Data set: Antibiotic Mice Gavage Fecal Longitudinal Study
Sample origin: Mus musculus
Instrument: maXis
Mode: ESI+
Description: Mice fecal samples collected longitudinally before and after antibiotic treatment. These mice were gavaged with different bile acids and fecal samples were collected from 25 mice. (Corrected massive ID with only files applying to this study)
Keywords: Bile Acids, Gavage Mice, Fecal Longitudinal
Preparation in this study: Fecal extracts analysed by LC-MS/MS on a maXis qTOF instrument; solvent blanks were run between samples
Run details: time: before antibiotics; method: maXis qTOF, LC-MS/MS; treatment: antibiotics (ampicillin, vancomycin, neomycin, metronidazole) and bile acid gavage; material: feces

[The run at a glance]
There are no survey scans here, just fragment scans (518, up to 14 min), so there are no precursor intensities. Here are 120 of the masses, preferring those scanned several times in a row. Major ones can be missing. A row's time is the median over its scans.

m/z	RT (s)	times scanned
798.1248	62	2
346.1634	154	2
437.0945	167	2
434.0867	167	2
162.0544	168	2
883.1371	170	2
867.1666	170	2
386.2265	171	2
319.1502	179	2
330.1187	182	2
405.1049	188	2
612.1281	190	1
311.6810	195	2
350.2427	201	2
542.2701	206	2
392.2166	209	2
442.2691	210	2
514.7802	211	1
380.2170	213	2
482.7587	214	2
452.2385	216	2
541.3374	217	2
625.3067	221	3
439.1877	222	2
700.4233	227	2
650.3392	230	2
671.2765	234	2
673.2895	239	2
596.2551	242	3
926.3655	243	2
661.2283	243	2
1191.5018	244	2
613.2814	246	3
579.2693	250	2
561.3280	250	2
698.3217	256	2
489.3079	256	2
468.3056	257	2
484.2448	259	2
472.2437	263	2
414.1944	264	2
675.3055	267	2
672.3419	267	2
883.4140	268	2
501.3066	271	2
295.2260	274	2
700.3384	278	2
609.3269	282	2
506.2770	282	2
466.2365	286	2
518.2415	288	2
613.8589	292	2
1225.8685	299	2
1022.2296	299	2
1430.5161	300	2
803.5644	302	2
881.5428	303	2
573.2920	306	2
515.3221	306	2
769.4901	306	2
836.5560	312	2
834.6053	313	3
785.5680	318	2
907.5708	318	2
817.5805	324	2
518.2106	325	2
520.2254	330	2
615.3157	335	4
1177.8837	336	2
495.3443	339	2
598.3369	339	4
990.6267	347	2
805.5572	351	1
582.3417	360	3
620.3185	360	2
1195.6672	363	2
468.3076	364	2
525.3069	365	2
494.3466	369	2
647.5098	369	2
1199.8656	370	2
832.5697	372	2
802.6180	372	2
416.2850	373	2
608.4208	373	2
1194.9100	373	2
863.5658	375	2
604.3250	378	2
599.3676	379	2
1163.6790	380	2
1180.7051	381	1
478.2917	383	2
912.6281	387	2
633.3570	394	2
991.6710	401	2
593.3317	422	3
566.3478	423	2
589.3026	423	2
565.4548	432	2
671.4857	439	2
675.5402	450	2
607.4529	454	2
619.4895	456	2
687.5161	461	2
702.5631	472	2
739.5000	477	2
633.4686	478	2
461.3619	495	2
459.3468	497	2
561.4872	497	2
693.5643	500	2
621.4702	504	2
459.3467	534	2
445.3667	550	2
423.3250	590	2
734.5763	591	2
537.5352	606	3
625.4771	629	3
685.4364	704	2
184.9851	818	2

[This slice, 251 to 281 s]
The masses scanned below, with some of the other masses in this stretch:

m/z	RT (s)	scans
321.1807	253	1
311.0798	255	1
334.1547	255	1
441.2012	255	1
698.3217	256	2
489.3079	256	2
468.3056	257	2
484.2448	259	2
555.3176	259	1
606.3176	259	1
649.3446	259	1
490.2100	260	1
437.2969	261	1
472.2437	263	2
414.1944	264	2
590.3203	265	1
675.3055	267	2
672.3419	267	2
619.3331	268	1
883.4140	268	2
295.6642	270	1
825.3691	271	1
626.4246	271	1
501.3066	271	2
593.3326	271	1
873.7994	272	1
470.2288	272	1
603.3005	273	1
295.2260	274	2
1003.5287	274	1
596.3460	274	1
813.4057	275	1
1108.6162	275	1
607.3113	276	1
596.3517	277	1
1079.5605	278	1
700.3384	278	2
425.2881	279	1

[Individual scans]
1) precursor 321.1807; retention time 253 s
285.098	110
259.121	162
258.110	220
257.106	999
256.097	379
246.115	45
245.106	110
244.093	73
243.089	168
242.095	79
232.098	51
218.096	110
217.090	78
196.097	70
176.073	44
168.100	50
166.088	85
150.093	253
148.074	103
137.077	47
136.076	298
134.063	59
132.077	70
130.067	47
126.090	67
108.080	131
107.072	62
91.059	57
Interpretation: Small ions: 136.076 C8H10NO+, 108.080 C7H10N+. Often a marker: 136.076 (tyrosine immonium); isomers are possible.

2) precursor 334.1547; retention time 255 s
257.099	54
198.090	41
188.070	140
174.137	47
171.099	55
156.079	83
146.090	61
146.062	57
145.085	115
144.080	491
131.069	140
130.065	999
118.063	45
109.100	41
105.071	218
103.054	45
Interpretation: Likely formula C20H19N3O2 ([M+H]+, ion C20H20N3O2+). Estimated probability 0.92.
Assigned peaks: m/z 103.054 C8H7+; m/z 109.100 C8H13+; m/z 130.065 C9H8N+; m/z 144.080 C10H10N+; m/z 188.070 C11H10NO2+; m/z 198.090 C13H12NO+

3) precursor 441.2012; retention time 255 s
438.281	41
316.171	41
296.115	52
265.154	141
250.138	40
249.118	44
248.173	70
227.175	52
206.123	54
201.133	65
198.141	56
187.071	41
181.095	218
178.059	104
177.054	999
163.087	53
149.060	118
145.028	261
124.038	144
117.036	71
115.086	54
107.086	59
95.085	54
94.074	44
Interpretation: [M+H]+ of C24H28N2O6; probably Diferuloyl putrescine, COc1cc(C=CC(=O)NCCCCNC(=O)C=Cc2ccc(O)c(OC)c2)ccc1O or a near isomer. Estimated probability 0.74.
Structure candidates for C24H28N2O6 [M+H]+, most likely first: Diferuloyl putrescine, COc1cc(C=CC(=O)NCCCCNC(=O)C=Cc2ccc(O)c(OC)c2)ccc1O 0.45; COc1ccc(C=CC(=O)NCCCCNC(=O)C=Cc2ccc(OC)c(O)c2)cc1O 0.04; COc1cc(C=CC(=O)N(CCCCN)C(=O)C=Cc2ccc(O)c(OC)c2)ccc1O 0.03; something else 0.48
Assigned peaks: m/z 95.085 C7H11+; m/z 107.086 C8H11+; m/z 115.086 C5H11N2O+; m/z 124.038 C6H6NO2+; m/z 145.028 C9H5O2+; m/z 149.060 C9H9O2+; m/z 163.087 C9H11N2O+; m/z 177.054 C10H9O3+; m/z 187.071 C7H11N2O4+; m/z 227.175 C12H23N2O2+; m/z 265.154 C14H21N2O3+; m/z 316.171 C22H22NO+

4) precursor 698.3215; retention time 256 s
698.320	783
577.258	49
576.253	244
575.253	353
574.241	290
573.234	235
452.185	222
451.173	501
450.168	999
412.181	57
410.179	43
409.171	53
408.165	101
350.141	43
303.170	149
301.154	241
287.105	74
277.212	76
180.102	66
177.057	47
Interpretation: Likely formula C35H47N5O8S ([M+H]+, ion C35H48N5O8S+). Estimated probability 0.70.
Structure candidates for C35H47N5O8S [M+H]+, most likely first: C=CC1=C(C)C(Cc2[nH]c(Cc3[nH]c(CC4NC(=O)C(CC)=C4C)c(C)c3CCC(=O)O)c(CCC(=O)NCCS(=O)(=O)O)c2C)NC1=O (in silico) 0.15; something else 0.85
Assigned peaks: m/z 180.102 C10H14NO2+; m/z 277.212 C13H29N2O4+; m/z 303.170 C17H23N2O3+; m/z 451.173 C26H27O7+; m/z 452.185 C21H30N3O6S+; m/z 573.234 C28H37N4O7S+; m/z 574.241 C33H36NO8+; m/z 576.253 C32H38N3O5S+; m/z 698.320 C35H48N5O8S+ precursor

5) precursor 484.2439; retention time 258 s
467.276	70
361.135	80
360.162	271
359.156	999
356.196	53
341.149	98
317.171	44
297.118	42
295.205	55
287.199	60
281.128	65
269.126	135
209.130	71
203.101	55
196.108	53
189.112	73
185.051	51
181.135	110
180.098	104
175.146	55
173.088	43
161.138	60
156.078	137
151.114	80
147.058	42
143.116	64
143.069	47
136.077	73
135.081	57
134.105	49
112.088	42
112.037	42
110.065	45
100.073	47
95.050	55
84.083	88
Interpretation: Small ions: 135.081 C9H11O+, 95.050 C6H7O+.

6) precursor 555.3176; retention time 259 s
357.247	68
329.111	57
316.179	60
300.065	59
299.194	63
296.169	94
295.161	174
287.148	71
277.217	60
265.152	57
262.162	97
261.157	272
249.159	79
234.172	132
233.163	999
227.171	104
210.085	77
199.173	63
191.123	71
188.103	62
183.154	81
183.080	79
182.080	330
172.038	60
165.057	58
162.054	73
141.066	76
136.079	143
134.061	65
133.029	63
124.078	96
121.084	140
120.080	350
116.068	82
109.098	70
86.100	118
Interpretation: Tentative composition C30H43N4O6+. Estimated probability 0.58.
Assigned peaks: m/z 141.066 C6H9N2O2+; m/z 172.038 C10H6NO2+; m/z 182.080 C7H10N4O2+•; m/z 188.103 C7H14N3O3+; m/z 233.163 C14H21N2O+; m/z 234.172 C14H22N2O+•; m/z 249.159 C14H21N2O2+; m/z 277.217 C18H29O2+; m/z 287.148 C14H23O6+; m/z 295.161 C10H23N4O6+; m/z 299.194 C15H27N2O4+; m/z 300.065 C19H10NO3+; m/z 316.179 C21H22N3+; m/z 329.111 C17H17N2O5+

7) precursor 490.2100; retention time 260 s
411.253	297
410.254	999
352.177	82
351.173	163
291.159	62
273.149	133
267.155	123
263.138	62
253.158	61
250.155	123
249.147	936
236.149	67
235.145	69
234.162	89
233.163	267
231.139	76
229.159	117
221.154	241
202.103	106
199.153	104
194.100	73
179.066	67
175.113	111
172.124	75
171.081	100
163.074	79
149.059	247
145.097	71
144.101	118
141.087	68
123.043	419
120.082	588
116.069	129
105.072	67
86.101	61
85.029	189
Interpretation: Precursor loses SO3 to 410.254. Small ions: 85.029 C4H5O2+.

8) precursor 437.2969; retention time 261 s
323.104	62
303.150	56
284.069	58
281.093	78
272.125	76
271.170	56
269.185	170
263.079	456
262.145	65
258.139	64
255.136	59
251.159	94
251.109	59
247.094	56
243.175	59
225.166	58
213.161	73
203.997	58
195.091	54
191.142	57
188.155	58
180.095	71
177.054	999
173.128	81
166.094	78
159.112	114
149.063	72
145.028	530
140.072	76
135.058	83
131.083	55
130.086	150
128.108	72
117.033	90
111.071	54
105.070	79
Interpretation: Small ions: 128.108 C7H14NO+, 105.070 C8H9+.

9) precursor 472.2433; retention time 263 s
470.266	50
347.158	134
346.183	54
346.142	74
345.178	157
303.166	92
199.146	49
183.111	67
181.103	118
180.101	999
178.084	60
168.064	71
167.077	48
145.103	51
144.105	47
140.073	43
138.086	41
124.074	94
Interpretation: Tentative composition C25H34N3O6+. Estimated probability 0.55.
Assigned peaks: m/z 138.086 C3H12N3O3+; m/z 168.064 C8H10NO3+; m/z 180.101 C10H14NO2+; m/z 345.178 C19H25N2O4+; m/z 346.142 C22H20NO3+; m/z 347.158 C18H23N2O5+

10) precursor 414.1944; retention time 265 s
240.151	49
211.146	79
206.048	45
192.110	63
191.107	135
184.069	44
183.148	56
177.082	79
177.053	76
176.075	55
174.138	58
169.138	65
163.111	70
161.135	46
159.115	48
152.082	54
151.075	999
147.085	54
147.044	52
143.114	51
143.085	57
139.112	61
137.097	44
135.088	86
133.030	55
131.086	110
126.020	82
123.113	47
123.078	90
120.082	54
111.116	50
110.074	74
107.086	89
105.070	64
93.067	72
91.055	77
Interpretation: Tentative composition C20H32NO6S+. Estimated probability 0.53.
Assigned peaks: m/z 91.055 C7H7+; m/z 105.070 C8H9+; m/z 107.086 C8H11+; m/z 111.116 C8H15+; m/z 131.086 C10H11+; m/z 139.112 C9H15O+; m/z 143.085 C11H11+; m/z 147.044 C9H7O2+; m/z 151.075 C9H11O2+; m/z 161.135 C9H21S+; m/z 163.111 C11H15O+; m/z 177.053 C10H9O3+; m/z 191.107 C12H15O2+; m/z 206.048 C7H12NO4S+

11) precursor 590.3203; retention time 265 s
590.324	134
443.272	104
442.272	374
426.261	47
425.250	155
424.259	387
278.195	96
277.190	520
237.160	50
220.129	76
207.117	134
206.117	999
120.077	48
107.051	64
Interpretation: Likely formula C34H43N3O6 ([M+H]+, ion C34H44N3O6+). Estimated probability 0.88.
Structure candidates for C34H43N3O6 [M+H]+, most likely first: O=C(CCc1ccc(O)cc1)NCCCCN(CCCNC(=O)CCc1ccc(O)cc1)C(=O)CCc1ccc(O)cc1 (in silico) 0.20; something else 0.80
Assigned peaks: m/z 120.077 C3H10N3O2+; m/z 206.117 C12H16NO2+; m/z 207.117 C16H15+; m/z 220.129 C8H18N3O4+; m/z 237.160 C13H21N2O2+; m/z 277.190 C16H25N2O2+; m/z 424.259 C25H34N3O3+; m/z 425.250 C21H35N3O6+•; m/z 590.324 C34H44N3O6+ precursor

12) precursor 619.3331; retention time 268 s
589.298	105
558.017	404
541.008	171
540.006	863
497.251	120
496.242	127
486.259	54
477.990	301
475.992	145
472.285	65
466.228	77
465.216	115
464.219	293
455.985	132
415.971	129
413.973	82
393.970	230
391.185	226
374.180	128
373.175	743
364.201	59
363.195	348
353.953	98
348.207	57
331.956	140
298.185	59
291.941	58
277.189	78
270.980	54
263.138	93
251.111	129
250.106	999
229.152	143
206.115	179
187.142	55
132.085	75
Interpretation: Tentative composition C31H47N4O9+. Estimated probability 0.54.
Assigned peaks: m/z 250.106 C13H16NO4+; m/z 263.138 C14H19N2O3+; m/z 298.185 C12H28NO7+; m/z 348.207 C22H26N3O+; m/z 363.195 C24H27O3+; m/z 364.201 C22H26N3O2+; m/z 373.175 C20H25N2O5+; m/z 391.185 C20H27N2O6+; m/z 464.219 C28H32O6+•; m/z 486.259 C26H36N3O6+; m/z 589.298 C30H43N3O9+•

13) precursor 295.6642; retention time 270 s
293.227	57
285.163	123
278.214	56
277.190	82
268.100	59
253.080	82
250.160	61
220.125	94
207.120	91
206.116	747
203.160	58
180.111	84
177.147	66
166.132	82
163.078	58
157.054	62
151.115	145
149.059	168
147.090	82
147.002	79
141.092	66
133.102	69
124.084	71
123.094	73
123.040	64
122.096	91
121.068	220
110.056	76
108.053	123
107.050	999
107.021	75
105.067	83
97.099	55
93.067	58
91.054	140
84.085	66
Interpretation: Small ions: 91.054 C7H7+.

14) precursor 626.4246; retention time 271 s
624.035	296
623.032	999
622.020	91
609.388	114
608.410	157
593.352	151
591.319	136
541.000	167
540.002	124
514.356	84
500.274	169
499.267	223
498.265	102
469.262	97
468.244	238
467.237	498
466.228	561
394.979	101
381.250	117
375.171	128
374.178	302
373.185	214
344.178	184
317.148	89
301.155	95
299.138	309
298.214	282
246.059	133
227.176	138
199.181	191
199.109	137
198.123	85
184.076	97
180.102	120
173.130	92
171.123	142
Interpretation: Small ions: 171.123 C7H15N4O+.

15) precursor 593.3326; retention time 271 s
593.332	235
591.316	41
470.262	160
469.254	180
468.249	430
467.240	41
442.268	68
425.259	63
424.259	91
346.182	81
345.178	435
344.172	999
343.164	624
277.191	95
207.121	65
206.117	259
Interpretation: Likely formula C33H44N4O6 ([M+H]+, ion C33H45N4O6+). Estimated probability 0.85.
Structure candidates for C33H44N4O6 [M+H]+, most likely first: CCC1=C(C)C(=O)NC1CC1=NC(=Cc2[nH]c(CC3NC(=O)C(CC)C3C)c(C)c2CCC(=O)O)C(CCC(=O)O)=C1C (in silico) 0.12; CCC=C(C)C(Cc1[nH]c(C=C2N=C(CC3NC(=O)C(C)=C3CC)C(C)=C2CCC(=O)O)c(CCC(=O)O)c1C)NC=O 0.04; something else 0.84
Assigned peaks: m/z 206.117 C12H16NO2+; m/z 277.191 C16H25N2O2+; m/z 343.164 C19H23N2O4+; m/z 344.172 C19H24N2O4+•; m/z 424.259 C25H34N3O3+; m/z 425.259 C29H33N2O+; m/z 442.268 C25H36N3O4+; m/z 467.240 C28H35O6+; m/z 468.249 C26H34N3O5+; m/z 470.262 C26H36N3O5+; m/z 593.332 C33H45N4O6+ precursor

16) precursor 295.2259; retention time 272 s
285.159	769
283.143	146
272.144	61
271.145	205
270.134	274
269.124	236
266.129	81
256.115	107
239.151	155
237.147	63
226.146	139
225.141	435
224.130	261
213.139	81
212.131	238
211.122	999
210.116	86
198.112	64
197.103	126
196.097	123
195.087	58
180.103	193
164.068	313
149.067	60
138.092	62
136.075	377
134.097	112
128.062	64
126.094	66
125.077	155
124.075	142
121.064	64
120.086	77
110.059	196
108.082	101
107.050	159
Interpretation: Unassigned.

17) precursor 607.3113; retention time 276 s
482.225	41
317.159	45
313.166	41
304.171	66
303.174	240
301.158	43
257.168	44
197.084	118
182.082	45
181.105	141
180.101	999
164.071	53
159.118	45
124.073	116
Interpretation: Likely formula C33H42N4O7 ([M+H]+, ion C33H43N4O7+). Estimated probability 0.84. Likely class: Tetrapyrroles and derivatives.
Assigned peaks: m/z 124.073 C5H8N4+•; m/z 164.071 C9H10NO2+; m/z 180.101 C10H14NO2+; m/z 182.082 C9H12NO3+; m/z 197.084 C13H11NO+•; m/z 301.158 C22H21O+; m/z 303.174 C22H23O+; m/z 304.171 C21H22NO+; m/z 482.225 C26H32N3O6+

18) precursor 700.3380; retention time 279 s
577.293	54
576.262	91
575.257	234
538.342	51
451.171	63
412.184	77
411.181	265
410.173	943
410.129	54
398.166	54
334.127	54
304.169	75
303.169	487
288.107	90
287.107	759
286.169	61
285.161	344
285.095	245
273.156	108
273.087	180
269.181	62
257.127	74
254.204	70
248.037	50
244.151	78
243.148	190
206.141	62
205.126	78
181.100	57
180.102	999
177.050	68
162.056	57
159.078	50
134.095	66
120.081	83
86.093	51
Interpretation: Likely formula C35H49N5O8S ([M+H]+, ion C35H50N5O8S+). Estimated probability 0.89.
Structure candidates for C35H49N5O8S [M+H]+, most likely first: CCC1=C(C)C(Cc2[nH]c(Cc3[nH]c(CC4NC(=O)C(C)=C4CC)c(C)c3CCC(=O)O)c(CCC(=O)NCCS(=O)(=O)O)c2C)NC1=O (in silico) 0.06; CCC1=C(C)C(Cc2[nH]c(Cc3[nH]c(CC4NC(=O)C(C)=C4CC)c(C)c3CCC(=O)NCCS(=O)(=O)O)c(CCC(=O)O)c2C)NC1=O (in silico) 0.05; something else 0.89
Assigned peaks: m/z 120.081 C8H10N+; m/z 134.095 C9H12N+; m/z 177.050 C5H9N2O5+; m/z 180.102 C10H14NO2+; m/z 205.126 C10H21O2S+; m/z 243.148 C15H19N2O+; m/z 248.037 C12H10NO3S+; m/z 273.156 C11H21N4O4+; m/z 286.169 C12H24N5OS+; m/z 303.169 C17H23N2O3+; m/z 410.173 C19H28N3O5S+; m/z 575.257 C33H39N2O5S+

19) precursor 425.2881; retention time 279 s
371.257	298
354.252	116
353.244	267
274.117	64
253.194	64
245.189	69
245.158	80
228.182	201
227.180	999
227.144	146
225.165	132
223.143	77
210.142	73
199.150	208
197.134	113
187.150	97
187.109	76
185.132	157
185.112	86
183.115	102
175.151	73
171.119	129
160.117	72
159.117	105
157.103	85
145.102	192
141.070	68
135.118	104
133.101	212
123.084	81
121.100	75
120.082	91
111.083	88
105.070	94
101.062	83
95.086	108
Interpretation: Likely formula C24H40O6 ([M+H]+, ion C24H41O6+). Estimated probability 0.72.
Assigned peaks: m/z 95.086 C7H11+; m/z 105.070 C8H9+; m/z 121.100 C9H13+; m/z 133.101 C10H13+; m/z 141.070 C11H9+; m/z 159.117 C12H15+; m/z 185.132 C14H17+; m/z 227.144 C16H19O+; m/z 227.180 C17H23+; m/z 245.189 C17H25O+; m/z 371.257 C24H35O3+ (3 H2O lost)

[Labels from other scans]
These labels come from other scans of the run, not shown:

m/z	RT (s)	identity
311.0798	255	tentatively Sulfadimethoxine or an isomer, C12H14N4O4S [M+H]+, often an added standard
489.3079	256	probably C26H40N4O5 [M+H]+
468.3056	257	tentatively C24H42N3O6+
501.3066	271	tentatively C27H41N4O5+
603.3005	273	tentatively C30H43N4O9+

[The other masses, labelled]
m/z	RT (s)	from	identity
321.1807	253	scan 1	unknown
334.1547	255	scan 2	probably C20H19N3O2 [M+H]+
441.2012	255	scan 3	likely Diferuloyl putrescine or an isomer, C24H28N2O6 [M+H]+
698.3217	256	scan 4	probably C35H47N5O8S [M+H]+
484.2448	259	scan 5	unknown
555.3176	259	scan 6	tentatively C30H43N4O6+
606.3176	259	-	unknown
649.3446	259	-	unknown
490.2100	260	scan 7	unknown
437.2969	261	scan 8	unknown
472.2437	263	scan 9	tentatively C25H34N3O6+
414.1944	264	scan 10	tentatively C20H32NO6S+
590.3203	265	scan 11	probably C34H43N3O6 [M+H]+
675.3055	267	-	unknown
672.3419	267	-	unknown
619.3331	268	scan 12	tentatively C31H47N4O9+
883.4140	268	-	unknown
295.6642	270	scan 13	unknown
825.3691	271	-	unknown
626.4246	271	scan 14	unknown
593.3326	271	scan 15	probably C33H44N4O6 [M+H]+
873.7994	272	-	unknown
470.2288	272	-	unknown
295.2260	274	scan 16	unknown
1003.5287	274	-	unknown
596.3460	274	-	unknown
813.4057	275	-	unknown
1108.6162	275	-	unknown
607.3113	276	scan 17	probably C33H42N4O7 [M+H]+
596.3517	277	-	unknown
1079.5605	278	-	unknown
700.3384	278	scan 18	probably C35H49N5O8S [M+H]+
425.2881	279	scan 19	probably C24H40O6 [M+H]+